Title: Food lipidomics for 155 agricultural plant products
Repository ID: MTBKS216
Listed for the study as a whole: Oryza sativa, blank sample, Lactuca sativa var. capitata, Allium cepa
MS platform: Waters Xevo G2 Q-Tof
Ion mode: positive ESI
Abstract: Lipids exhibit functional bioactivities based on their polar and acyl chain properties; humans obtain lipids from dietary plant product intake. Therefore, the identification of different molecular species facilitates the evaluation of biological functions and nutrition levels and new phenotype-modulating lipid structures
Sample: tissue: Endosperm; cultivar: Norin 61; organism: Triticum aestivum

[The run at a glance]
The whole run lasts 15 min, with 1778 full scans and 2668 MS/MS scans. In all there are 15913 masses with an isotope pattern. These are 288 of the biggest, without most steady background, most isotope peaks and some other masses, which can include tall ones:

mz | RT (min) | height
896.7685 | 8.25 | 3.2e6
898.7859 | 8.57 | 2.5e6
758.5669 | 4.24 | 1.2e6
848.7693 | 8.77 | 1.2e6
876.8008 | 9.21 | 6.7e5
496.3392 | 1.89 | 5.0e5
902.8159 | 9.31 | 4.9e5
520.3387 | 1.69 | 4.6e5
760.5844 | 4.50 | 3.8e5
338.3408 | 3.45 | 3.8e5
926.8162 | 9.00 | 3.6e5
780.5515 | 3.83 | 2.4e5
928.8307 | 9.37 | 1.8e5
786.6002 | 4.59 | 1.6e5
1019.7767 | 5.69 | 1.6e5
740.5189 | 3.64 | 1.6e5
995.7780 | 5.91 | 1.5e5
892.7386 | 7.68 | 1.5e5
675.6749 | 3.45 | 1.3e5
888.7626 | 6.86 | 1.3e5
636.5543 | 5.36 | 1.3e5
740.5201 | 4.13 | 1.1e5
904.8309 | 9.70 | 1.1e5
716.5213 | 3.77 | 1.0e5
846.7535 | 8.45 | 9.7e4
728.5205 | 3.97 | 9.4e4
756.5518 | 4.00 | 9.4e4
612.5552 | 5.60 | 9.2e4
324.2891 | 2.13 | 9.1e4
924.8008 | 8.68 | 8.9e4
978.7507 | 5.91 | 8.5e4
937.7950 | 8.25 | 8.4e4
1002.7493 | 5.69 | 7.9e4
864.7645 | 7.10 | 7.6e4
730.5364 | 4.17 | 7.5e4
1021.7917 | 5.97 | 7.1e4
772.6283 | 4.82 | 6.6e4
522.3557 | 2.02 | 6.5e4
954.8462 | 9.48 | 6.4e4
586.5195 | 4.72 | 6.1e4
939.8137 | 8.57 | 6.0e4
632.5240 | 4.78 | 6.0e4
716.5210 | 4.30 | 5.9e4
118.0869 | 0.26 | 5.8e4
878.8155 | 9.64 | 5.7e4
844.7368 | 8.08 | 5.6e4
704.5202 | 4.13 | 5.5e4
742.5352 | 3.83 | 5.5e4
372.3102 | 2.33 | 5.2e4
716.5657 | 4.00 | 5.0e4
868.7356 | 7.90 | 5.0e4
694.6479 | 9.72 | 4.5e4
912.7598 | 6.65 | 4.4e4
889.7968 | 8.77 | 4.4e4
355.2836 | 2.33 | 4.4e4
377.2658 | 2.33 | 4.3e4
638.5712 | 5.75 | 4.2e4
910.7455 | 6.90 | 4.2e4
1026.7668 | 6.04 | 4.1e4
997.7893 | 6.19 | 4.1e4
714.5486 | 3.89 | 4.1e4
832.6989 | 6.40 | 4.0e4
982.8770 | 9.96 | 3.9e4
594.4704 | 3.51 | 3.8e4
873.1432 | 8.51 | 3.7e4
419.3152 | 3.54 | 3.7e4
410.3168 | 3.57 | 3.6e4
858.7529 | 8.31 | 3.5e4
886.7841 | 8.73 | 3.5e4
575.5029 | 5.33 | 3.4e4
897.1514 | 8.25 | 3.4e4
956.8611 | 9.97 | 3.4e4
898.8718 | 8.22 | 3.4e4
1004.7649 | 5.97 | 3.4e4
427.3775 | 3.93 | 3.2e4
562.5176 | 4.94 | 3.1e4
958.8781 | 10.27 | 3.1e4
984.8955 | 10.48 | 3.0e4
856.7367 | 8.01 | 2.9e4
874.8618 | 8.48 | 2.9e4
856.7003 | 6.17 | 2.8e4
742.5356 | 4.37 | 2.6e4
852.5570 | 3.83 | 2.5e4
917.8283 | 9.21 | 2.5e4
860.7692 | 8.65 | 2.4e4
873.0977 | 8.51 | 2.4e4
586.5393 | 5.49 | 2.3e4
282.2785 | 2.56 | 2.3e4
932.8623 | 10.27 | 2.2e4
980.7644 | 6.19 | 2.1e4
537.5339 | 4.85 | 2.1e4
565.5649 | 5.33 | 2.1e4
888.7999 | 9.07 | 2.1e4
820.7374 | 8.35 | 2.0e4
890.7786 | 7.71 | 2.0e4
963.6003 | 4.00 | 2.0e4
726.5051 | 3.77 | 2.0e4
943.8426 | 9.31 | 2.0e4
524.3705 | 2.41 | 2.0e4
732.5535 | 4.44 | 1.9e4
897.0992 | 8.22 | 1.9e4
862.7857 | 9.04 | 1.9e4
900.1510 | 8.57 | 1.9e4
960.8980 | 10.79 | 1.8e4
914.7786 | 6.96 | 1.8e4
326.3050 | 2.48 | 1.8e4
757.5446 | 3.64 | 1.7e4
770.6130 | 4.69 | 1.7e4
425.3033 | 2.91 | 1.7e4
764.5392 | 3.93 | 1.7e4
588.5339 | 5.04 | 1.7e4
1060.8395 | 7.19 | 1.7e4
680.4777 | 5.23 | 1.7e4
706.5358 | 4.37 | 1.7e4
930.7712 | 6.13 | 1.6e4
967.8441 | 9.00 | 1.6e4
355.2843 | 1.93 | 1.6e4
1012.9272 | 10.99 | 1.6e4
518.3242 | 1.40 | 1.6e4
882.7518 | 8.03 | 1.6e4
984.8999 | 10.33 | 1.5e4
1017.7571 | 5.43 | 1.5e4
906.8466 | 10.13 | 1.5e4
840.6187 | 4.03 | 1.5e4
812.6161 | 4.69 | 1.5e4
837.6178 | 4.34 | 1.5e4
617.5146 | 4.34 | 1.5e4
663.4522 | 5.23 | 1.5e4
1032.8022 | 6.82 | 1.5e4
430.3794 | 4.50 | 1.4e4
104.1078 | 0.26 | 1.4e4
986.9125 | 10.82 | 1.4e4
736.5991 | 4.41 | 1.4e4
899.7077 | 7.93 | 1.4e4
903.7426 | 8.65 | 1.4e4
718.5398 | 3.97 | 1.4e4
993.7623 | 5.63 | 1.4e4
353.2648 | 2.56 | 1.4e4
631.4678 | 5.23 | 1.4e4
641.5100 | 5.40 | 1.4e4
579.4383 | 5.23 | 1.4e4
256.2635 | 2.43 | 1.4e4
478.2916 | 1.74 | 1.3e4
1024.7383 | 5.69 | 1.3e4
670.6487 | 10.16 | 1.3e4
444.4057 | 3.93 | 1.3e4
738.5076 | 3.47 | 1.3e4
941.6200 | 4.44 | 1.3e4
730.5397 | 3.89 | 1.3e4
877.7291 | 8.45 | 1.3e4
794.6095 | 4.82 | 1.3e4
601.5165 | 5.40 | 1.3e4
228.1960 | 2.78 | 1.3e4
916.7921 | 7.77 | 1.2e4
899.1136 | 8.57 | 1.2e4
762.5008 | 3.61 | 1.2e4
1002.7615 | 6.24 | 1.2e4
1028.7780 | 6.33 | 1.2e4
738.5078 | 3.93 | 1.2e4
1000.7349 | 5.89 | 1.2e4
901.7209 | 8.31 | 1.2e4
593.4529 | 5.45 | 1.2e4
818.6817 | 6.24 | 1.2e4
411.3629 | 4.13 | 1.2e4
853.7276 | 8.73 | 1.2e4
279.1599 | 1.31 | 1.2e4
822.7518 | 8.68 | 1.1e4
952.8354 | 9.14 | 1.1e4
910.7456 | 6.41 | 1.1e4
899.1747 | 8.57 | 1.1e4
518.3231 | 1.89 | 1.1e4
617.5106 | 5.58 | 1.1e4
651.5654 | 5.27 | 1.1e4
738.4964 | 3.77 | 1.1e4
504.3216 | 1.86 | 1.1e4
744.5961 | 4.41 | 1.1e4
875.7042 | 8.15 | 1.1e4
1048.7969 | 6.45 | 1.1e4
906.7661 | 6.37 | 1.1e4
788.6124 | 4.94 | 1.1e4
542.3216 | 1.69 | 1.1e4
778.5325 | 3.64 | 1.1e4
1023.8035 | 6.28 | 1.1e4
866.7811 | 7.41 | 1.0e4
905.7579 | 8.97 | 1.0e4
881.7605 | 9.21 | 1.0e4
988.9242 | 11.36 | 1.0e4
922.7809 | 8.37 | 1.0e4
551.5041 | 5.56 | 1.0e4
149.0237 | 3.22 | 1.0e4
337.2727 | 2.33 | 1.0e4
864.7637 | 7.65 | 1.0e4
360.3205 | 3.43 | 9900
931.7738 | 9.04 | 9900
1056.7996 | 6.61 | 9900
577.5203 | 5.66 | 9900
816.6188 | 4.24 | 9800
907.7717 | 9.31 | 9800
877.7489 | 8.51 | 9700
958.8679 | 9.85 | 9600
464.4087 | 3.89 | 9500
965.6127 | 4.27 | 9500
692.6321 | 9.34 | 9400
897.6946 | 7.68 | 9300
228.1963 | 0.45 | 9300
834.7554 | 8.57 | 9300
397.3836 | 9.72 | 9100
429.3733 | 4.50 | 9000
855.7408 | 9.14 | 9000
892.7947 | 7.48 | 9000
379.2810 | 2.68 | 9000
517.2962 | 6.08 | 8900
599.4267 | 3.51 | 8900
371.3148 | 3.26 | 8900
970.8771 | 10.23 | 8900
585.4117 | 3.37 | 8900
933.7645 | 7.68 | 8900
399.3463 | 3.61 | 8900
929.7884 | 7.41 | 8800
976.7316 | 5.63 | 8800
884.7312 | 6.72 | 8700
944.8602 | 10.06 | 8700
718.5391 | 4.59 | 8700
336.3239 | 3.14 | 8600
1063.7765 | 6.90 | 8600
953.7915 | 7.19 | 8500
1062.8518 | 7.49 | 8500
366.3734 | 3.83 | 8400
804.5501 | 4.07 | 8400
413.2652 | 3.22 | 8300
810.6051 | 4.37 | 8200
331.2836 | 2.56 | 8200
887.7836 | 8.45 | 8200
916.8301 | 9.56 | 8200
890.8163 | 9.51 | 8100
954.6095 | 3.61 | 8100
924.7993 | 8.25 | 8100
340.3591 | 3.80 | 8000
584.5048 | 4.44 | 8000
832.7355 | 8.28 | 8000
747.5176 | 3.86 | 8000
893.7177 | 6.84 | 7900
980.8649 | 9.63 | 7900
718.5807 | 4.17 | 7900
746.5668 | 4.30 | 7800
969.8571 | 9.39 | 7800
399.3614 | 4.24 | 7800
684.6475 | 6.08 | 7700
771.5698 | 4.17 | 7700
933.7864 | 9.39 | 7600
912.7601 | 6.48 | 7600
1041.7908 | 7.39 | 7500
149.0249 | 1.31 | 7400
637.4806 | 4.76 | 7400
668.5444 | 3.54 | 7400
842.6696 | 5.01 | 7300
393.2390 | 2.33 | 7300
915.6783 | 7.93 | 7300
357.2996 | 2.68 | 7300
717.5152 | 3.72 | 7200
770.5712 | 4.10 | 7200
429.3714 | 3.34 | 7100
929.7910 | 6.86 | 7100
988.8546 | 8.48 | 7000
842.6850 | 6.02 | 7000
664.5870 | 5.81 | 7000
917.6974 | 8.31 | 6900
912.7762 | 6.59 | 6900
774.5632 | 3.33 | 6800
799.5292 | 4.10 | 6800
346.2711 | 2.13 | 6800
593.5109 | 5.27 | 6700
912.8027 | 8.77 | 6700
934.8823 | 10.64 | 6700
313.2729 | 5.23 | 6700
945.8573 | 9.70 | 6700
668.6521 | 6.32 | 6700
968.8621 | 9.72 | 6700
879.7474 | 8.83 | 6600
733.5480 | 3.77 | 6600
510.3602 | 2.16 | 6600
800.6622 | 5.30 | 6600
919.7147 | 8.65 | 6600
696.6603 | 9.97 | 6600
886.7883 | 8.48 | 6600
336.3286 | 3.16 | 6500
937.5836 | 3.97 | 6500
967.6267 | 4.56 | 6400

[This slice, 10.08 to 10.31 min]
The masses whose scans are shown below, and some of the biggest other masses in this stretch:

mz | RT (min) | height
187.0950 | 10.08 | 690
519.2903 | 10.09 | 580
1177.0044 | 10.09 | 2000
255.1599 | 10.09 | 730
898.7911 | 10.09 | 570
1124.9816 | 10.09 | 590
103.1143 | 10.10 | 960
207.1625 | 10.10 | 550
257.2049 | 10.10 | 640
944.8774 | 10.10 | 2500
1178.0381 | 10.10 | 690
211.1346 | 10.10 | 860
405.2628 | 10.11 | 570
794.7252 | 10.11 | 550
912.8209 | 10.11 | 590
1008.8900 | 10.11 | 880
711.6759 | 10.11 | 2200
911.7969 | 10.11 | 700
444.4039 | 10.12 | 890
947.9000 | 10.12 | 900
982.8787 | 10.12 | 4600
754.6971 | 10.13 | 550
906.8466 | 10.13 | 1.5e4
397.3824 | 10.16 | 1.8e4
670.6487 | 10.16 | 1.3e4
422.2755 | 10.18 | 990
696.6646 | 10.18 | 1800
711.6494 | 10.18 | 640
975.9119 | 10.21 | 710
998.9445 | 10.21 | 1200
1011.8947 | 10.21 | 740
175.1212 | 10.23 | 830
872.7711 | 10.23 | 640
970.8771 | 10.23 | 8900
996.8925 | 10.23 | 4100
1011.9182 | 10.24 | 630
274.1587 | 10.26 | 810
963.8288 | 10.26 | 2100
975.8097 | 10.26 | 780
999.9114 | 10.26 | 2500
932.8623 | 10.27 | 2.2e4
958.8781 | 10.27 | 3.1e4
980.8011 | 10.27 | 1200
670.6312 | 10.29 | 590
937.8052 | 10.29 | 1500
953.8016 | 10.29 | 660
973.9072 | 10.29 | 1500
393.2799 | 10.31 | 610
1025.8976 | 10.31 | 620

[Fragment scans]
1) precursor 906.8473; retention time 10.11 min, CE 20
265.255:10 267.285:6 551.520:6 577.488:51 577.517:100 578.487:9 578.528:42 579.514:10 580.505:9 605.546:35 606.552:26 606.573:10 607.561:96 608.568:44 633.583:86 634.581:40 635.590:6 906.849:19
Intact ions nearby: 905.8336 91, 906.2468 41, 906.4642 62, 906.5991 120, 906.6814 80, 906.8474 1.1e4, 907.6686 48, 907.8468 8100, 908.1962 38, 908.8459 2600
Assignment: Composition C57H112NO6+; not identified further. Likely class: Glycerolipids. A better scan would help confirm this.
Annotated peaks: 577.517 C37H69O4+ | 633.583 C41H77O4+ | 634.581 C40H76NO4+ | 906.849 C57H112NO6+ precursor

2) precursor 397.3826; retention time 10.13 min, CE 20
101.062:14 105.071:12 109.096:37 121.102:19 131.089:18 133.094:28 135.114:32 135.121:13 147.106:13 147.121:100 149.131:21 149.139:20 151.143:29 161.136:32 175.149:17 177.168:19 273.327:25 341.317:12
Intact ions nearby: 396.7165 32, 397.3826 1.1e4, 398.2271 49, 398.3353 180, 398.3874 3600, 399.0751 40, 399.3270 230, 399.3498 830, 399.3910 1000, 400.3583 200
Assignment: Ion formula probably C29H49+. May be an in-source fragment. Some main peaks are unassigned, so the spectrum may be mixed.

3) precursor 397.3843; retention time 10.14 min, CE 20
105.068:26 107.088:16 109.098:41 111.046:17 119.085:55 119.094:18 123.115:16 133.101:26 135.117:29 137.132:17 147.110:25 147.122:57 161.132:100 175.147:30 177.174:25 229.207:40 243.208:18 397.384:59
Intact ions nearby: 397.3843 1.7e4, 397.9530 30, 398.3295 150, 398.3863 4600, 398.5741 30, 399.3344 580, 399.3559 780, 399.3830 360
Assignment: Composition C29H49+; not identified further. May be an in-source fragment.

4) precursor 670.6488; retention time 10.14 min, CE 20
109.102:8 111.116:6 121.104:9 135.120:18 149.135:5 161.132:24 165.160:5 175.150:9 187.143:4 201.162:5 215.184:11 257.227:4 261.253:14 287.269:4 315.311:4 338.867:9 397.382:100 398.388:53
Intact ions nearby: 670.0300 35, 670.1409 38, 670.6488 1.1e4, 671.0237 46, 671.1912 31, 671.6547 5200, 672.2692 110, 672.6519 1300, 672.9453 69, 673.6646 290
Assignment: [M+NH4]+ of C45H80O2; probably SE 29:1/16:0, CCCCCCCCCCCCCCCC(=O)OC1CCC2(C)C(=CCC3C2CCC2(C)C(C(C)CCC(CC)C(C)C)CCC32)C1 or a near isomer.
Annotated peaks: 109.102 C8H13+ | 111.116 C8H15+ | 161.132 C12H17+ | 257.227 C19H29+ | 397.382 C29H49+ | 398.388 C29H50+•
Structure candidates for C45H80O2 [M+NH4]+, most likely first: 22% SE 29:1/16:0, CCCCCCCCCCCCCCCC(=O)OC1CCC2(C)C(=CCC3C2CCC2(C)C(C(C)CCC(CC)C(C)C)CCC32)C1 | 78% something else

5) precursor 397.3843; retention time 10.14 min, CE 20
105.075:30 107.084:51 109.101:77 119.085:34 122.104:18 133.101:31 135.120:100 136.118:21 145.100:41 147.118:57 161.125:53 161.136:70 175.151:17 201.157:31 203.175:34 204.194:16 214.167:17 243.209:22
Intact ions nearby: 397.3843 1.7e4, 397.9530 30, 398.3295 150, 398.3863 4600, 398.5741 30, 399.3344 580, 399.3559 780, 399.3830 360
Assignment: Appears at about the same time as scan 4, which has this ion among its fragments, so it may be a piece broken off in the ion source. Going by this scan only: Composition C29H49+; not identified further. May be an in-source fragment. Some main peaks are unassigned, so the spectrum may be mixed.

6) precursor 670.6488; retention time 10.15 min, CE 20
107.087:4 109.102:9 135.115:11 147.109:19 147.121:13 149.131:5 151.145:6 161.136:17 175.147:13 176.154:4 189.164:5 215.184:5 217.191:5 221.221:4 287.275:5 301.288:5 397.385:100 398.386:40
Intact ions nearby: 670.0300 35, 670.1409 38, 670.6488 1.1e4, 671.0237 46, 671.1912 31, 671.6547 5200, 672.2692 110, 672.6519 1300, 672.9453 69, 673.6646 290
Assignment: [M+NH4]+ of C45H80O2; probably SE 29:1/16:0, CCCCCCCCCCCCCCCC(=O)OC1CCC2(C)C(=CCC3C2CCC2(C)C(C(C)CCC(CC)C(C)C)CCC32)C1 or a near isomer.

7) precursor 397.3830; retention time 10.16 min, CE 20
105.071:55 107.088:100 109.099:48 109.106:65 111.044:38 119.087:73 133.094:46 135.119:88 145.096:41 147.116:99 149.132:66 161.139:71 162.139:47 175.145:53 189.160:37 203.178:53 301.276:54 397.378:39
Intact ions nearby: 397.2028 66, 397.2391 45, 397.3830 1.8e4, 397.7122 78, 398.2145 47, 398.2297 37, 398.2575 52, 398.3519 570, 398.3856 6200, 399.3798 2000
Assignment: Elutes with scan 4, whose fragments include this mass, so it may be a piece formed before the scan. From this scan alone: Composition C29H49+; not identified further. May be an in-source fragment. Some main peaks are unassigned, so the spectrum may be mixed.

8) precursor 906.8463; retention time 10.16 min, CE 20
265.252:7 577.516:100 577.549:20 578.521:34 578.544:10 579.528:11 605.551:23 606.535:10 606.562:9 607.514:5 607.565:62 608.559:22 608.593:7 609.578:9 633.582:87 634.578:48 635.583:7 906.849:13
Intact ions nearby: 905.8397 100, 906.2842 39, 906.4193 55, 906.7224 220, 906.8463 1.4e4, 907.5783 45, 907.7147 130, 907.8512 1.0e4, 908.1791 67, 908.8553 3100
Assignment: Composition C57H112NO6+; not identified further.
Annotated peaks: 265.252 C18H33O+ | 577.516 C37H69O4+ | 605.551 C39H73O4+ | 607.565 C39H75O4+ | 608.559 C38H74NO4+ | 609.578 C39H77O4+ | 633.582 C41H77O4+ | 634.578 C40H76NO4+ | 906.849 C57H112NO6+ precursor

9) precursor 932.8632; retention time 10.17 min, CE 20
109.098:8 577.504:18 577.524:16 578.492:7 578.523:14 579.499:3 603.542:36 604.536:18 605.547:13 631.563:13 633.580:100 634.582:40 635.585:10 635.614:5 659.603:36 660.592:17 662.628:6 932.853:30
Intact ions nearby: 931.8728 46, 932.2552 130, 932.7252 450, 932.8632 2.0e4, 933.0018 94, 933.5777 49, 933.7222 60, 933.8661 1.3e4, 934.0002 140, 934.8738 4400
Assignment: Composition C59H114NO6+; not identified further. Likely class: Glycerolipids.
Annotated peaks: 577.504 C36H67NO4+• | 605.547 C39H73O4+ | 631.563 C41H75O4+ | 633.580 C41H77O4+ | 660.592 C42H78NO4+ | 932.853 C59H114NO6+ precursor

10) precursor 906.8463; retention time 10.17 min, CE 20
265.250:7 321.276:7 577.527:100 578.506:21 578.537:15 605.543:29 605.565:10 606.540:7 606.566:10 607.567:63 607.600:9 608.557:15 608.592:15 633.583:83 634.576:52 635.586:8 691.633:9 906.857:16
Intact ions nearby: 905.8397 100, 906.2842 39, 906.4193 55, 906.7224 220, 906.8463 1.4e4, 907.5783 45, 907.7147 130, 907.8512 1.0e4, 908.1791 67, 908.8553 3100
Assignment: Composition C57H112NO6+; not identified further. A better scan would help confirm this.
Annotated peaks: 607.567 C39H75O4+ | 607.600 C40H79O3+ | 608.557 C38H74NO4+ | 633.583 C41H77O4+ | 634.576 C40H76NO4+ | 906.857 C57H112NO6+ precursor

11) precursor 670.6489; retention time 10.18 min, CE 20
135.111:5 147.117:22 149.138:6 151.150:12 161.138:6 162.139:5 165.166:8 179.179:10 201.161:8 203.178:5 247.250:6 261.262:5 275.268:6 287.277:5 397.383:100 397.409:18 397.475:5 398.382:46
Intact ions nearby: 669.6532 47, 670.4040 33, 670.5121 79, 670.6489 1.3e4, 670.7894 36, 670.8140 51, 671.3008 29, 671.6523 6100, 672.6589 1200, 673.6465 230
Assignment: [M+NH4]+ of C45H80O2; probably SE 29:1/16:0, CCCCCCCCCCCCCCCC(=O)OC1CCC2(C)C(=CCC3C2CCC2(C)C(C(C)CCC(CC)C(C)C)CCC32)C1 or a near isomer.
Annotated peaks: 147.117 C11H15+ | 179.179 C13H23+ | 397.383 C29H49+
Structure candidates for C45H80O2 [M+NH4]+, most likely first: 24% SE 29:1/16:0, CCCCCCCCCCCCCCCC(=O)OC1CCC2(C)C(=CCC3C2CCC2(C)C(C(C)CCC(CC)C(C)C)CCC32)C1 | 10% CCCCCCCCCCCCCCCCC(=O)OC1CCC2(C)C(=CCC3C2CCC2(C)C(C(C)CCC(C)C(C)C)CCC32)C1 | 3% CCCCCCCCCCCCCCCCCC(=O)OC1CCC2(C)C(=CCC3C2CCC2(C)C(CCCCCCCC)CCC32)C1 | 63% something else

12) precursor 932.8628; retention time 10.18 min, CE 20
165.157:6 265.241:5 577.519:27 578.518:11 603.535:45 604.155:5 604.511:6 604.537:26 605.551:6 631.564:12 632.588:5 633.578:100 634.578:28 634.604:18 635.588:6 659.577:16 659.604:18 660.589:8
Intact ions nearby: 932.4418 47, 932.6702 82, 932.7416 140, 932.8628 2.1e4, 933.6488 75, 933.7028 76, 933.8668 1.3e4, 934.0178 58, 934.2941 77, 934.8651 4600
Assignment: Composition C59H114NO6+; not identified further. Likely class: Glycerolipids.
Annotated peaks: 577.519 C37H69O4+ | 578.518 C36H68NO4+ | 603.535 C39H71O4+ | 605.551 C39H73O4+ | 631.564 C41H75O4+ | 633.578 C41H77O4+ | 634.578 C40H76NO4+ | 660.589 C42H78NO4+

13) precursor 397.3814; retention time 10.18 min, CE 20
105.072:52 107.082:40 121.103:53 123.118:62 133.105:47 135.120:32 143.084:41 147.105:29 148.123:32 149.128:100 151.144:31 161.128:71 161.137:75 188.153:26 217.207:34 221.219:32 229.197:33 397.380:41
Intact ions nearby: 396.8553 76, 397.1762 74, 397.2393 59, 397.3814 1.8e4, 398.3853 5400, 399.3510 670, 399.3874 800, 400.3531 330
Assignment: Comes out with scan 4, which has this ion among its fragments, so it may be a piece formed before the scan. Without that clue: Ion formula probably C29H49+. May be an in-source fragment. Some main peaks are unassigned, so the spectrum may be mixed.

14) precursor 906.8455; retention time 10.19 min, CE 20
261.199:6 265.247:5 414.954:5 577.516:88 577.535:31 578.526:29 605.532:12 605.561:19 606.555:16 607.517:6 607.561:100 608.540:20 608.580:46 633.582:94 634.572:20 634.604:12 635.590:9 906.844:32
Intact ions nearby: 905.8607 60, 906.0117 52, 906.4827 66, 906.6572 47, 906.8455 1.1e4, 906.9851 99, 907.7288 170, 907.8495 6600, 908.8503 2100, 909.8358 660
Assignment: triacylglycerol; TG 54:1; C57H108O6; [M+NH4]+. Only the total of carbons and double bonds is known.
Annotated peaks: 577.516 C37H69O4+ | 633.582 C41H77O4+ | 906.844 C57H112NO6+ precursor

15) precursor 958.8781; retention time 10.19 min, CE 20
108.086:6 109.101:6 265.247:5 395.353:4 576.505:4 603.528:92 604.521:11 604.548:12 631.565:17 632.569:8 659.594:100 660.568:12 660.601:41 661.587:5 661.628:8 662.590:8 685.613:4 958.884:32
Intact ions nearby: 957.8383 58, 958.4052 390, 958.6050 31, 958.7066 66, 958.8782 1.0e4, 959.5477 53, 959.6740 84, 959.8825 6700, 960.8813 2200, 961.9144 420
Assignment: triacylglycerol; TG 58:3; C61H112O6; [M+NH4]+. Sum composition; the individual chains are not resolved.
Annotated peaks: 109.101 C8H13+ | 395.353 C25H47O3+ | 604.548 C35H74NO6+ | 631.565 C41H75O4+ | 659.594 C43H79O4+ | 660.568 C42H76O5+• | 660.601 C43H80O4+• | 685.613 C45H81O4+ | 958.884 C61H116NO6+ precursor

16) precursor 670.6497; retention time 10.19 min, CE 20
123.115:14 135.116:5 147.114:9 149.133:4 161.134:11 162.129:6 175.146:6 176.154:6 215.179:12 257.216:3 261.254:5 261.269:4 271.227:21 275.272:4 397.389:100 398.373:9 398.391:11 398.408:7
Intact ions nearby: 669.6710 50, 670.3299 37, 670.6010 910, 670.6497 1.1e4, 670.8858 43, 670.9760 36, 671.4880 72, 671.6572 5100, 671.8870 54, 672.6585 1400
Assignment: Composition C45H84NO2+; not identified further. A better scan would help confirm this.
Annotated peaks: 135.116 C10H15+ | 162.129 C11H16N+ | 215.179 C16H23+ | 275.272 C20H35+

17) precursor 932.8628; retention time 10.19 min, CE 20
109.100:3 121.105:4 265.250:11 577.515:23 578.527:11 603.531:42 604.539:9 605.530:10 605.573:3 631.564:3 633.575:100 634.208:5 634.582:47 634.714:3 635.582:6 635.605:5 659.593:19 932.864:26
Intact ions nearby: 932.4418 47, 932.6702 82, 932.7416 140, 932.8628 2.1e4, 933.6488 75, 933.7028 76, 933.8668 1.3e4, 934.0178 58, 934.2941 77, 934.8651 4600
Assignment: triacylglycerol; TG 56:2; C59H110O6; [M+NH4]+. Only the total of carbons and double bonds is known.
Annotated peaks: 603.531 C39H71O4+ | 659.593 C43H79O4+ | 932.864 C59H114NO6+ precursor

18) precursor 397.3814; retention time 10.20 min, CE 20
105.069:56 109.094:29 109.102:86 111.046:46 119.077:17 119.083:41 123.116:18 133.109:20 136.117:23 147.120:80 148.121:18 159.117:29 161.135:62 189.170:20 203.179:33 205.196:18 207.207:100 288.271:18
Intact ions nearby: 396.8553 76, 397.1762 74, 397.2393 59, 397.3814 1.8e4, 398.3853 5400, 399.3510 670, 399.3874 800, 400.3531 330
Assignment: Comes out with scan 4, which has this ion among its fragments, so it may be a piece broken off in the ion source. Without that clue: Ion formula probably C29H49+. May be an in-source fragment. Some main peaks are unassigned, so the spectrum may be mixed.

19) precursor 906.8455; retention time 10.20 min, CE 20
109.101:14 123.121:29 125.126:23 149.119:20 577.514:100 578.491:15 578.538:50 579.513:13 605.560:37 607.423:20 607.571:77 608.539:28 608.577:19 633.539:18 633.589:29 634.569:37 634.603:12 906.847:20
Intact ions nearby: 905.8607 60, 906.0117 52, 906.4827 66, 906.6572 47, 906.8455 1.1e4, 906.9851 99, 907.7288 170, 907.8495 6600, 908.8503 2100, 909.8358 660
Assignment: Composition C57H112NO6+; not identified further.

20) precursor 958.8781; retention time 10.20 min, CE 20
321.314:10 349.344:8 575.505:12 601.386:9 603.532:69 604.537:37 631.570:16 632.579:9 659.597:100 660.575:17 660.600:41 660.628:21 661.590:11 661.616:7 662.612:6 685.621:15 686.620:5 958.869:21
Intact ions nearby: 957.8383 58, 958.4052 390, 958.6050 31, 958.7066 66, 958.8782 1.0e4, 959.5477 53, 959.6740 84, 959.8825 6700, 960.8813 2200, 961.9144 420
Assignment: Composition C61H116NO6+; not identified further. Likely class: Glycerolipids.
Annotated peaks: 321.314 C22H41O+ | 349.344 C24H45O+ | 575.505 C37H67O4+ | 603.532 C39H71O4+ | 631.570 C41H75O4+ | 632.579 C37H78NO6+ | 659.597 C43H79O4+ | 660.628 C43H82NO3+ | 661.616 C43H81O4+ | 662.612 C42H80NO4+ | 958.869 C61H116NO6+ precursor

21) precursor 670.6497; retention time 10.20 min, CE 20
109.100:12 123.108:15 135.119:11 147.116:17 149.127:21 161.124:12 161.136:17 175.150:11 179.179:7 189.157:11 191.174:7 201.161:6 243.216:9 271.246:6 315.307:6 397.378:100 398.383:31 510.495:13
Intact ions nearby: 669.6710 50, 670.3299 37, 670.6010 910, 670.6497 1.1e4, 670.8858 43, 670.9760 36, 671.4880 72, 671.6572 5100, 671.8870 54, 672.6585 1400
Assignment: Composition C45H84NO2+; not identified further. Some main peaks are unassigned, so the spectrum may be mixed.

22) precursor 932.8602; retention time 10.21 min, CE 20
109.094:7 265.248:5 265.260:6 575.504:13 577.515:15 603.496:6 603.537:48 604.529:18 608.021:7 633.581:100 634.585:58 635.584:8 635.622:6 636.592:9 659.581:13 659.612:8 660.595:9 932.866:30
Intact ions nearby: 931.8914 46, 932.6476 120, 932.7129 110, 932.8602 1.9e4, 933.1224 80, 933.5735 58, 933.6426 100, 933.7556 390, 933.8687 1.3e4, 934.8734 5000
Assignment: Level 3: TG 56:2 | C59H110O6 | [M+NH4]+. Only the total of carbons and double bonds is known.
Annotated peaks: 575.504 C37H67O4+ | 577.515 C37H69O4+ | 603.537 C39H71O4+ | 604.529 C38H70NO4+ | 633.581 C41H77O4+ | 659.581 C42H77NO4+• | 660.595 C42H78NO4+ | 932.866 C59H114NO6+ precursor

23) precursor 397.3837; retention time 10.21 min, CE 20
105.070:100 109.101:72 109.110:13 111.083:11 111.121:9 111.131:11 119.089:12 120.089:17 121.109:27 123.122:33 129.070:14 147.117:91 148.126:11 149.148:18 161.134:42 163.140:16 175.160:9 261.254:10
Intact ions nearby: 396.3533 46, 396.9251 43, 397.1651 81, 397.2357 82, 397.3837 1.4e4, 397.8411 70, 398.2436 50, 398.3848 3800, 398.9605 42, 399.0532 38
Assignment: Appears at about the same time as scan 4, which has this ion among its fragments, so it may be a piece broken off in the ion source. Going by this scan only: Composition C29H49+; not identified further. May be an in-source fragment.
Annotated peaks: 105.070 C8H9+ | 109.101 C8H13+ | 129.070 C10H9+ | 147.117 C11H15+ | 161.134 C12H17+

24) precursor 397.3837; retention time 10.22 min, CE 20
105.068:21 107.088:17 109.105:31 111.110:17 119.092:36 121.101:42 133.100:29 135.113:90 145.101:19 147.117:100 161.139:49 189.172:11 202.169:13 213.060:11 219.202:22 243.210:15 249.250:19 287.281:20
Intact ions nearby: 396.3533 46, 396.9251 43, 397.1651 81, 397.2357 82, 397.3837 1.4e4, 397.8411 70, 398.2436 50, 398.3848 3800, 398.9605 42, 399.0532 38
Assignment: Appears at about the same time as scan 4, which has this ion among its fragments, so it may be a piece formed before the scan. Without that clue: Composition C29H49+; not identified further. May be an in-source fragment. Some main peaks are unassigned, so the spectrum may be mixed.

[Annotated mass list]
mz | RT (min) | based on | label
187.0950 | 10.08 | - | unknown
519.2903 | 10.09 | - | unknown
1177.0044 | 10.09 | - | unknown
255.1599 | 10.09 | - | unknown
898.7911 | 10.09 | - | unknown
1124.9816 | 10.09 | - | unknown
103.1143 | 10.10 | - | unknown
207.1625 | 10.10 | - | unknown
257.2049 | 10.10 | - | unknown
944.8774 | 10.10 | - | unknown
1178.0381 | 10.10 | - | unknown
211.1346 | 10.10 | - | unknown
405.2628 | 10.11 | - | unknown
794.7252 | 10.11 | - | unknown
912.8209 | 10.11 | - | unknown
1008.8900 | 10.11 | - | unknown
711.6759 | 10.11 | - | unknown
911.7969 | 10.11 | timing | probably [M+Na]+ of the molecule that gives 906.8466 (TG 54:1)
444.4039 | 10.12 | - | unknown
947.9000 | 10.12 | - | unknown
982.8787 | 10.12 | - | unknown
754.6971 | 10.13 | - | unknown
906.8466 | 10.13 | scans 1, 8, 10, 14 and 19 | TG 54:1, C57H108O6 [M+NH4]+
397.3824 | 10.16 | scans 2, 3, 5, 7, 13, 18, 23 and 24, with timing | C29H49+, probably an in-source fragment of the molecule that gives 670.6487 (likely SE 29:1/16:0 or an isomer)
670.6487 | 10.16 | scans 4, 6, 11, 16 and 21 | likely SE 29:1/16:0 or an isomer, C45H80O2 [M+NH4]+
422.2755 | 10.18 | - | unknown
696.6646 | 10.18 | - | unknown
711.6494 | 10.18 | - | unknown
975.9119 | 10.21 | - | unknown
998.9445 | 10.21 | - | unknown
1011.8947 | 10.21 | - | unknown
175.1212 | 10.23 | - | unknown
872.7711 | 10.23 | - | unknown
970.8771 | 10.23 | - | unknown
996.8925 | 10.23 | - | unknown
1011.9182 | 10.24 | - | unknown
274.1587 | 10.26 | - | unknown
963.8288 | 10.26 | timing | probably [M+Na]+ of the molecule that gives 958.8781 (TG 58:3)
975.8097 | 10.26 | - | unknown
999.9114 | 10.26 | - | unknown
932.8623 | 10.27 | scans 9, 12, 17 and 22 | TG 56:2, C59H110O6 [M+NH4]+
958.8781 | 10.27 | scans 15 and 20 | TG 58:3, C61H112O6 [M+NH4]+
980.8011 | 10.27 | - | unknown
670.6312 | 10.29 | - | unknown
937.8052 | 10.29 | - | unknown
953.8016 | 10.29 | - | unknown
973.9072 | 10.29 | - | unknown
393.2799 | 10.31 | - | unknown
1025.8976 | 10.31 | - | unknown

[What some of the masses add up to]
- At 10.13 min, 2 masses probably come from one molecule, TG 54:1 (C57H108O6): 906.8466 [M+NH4]+ and 911.7969 [M+Na]+.
- At 10.16 min, 2 masses probably come from one molecule, likely SE 29:1/16:0 or an isomer (C45H80O2): 670.6487 [M+NH4]+ and 397.3824 fragment.
- At 10.27 min, 2 masses probably come from one molecule, TG 58:3 (C61H112O6): 958.8781 [M+NH4]+ and 963.8288 [M+Na]+.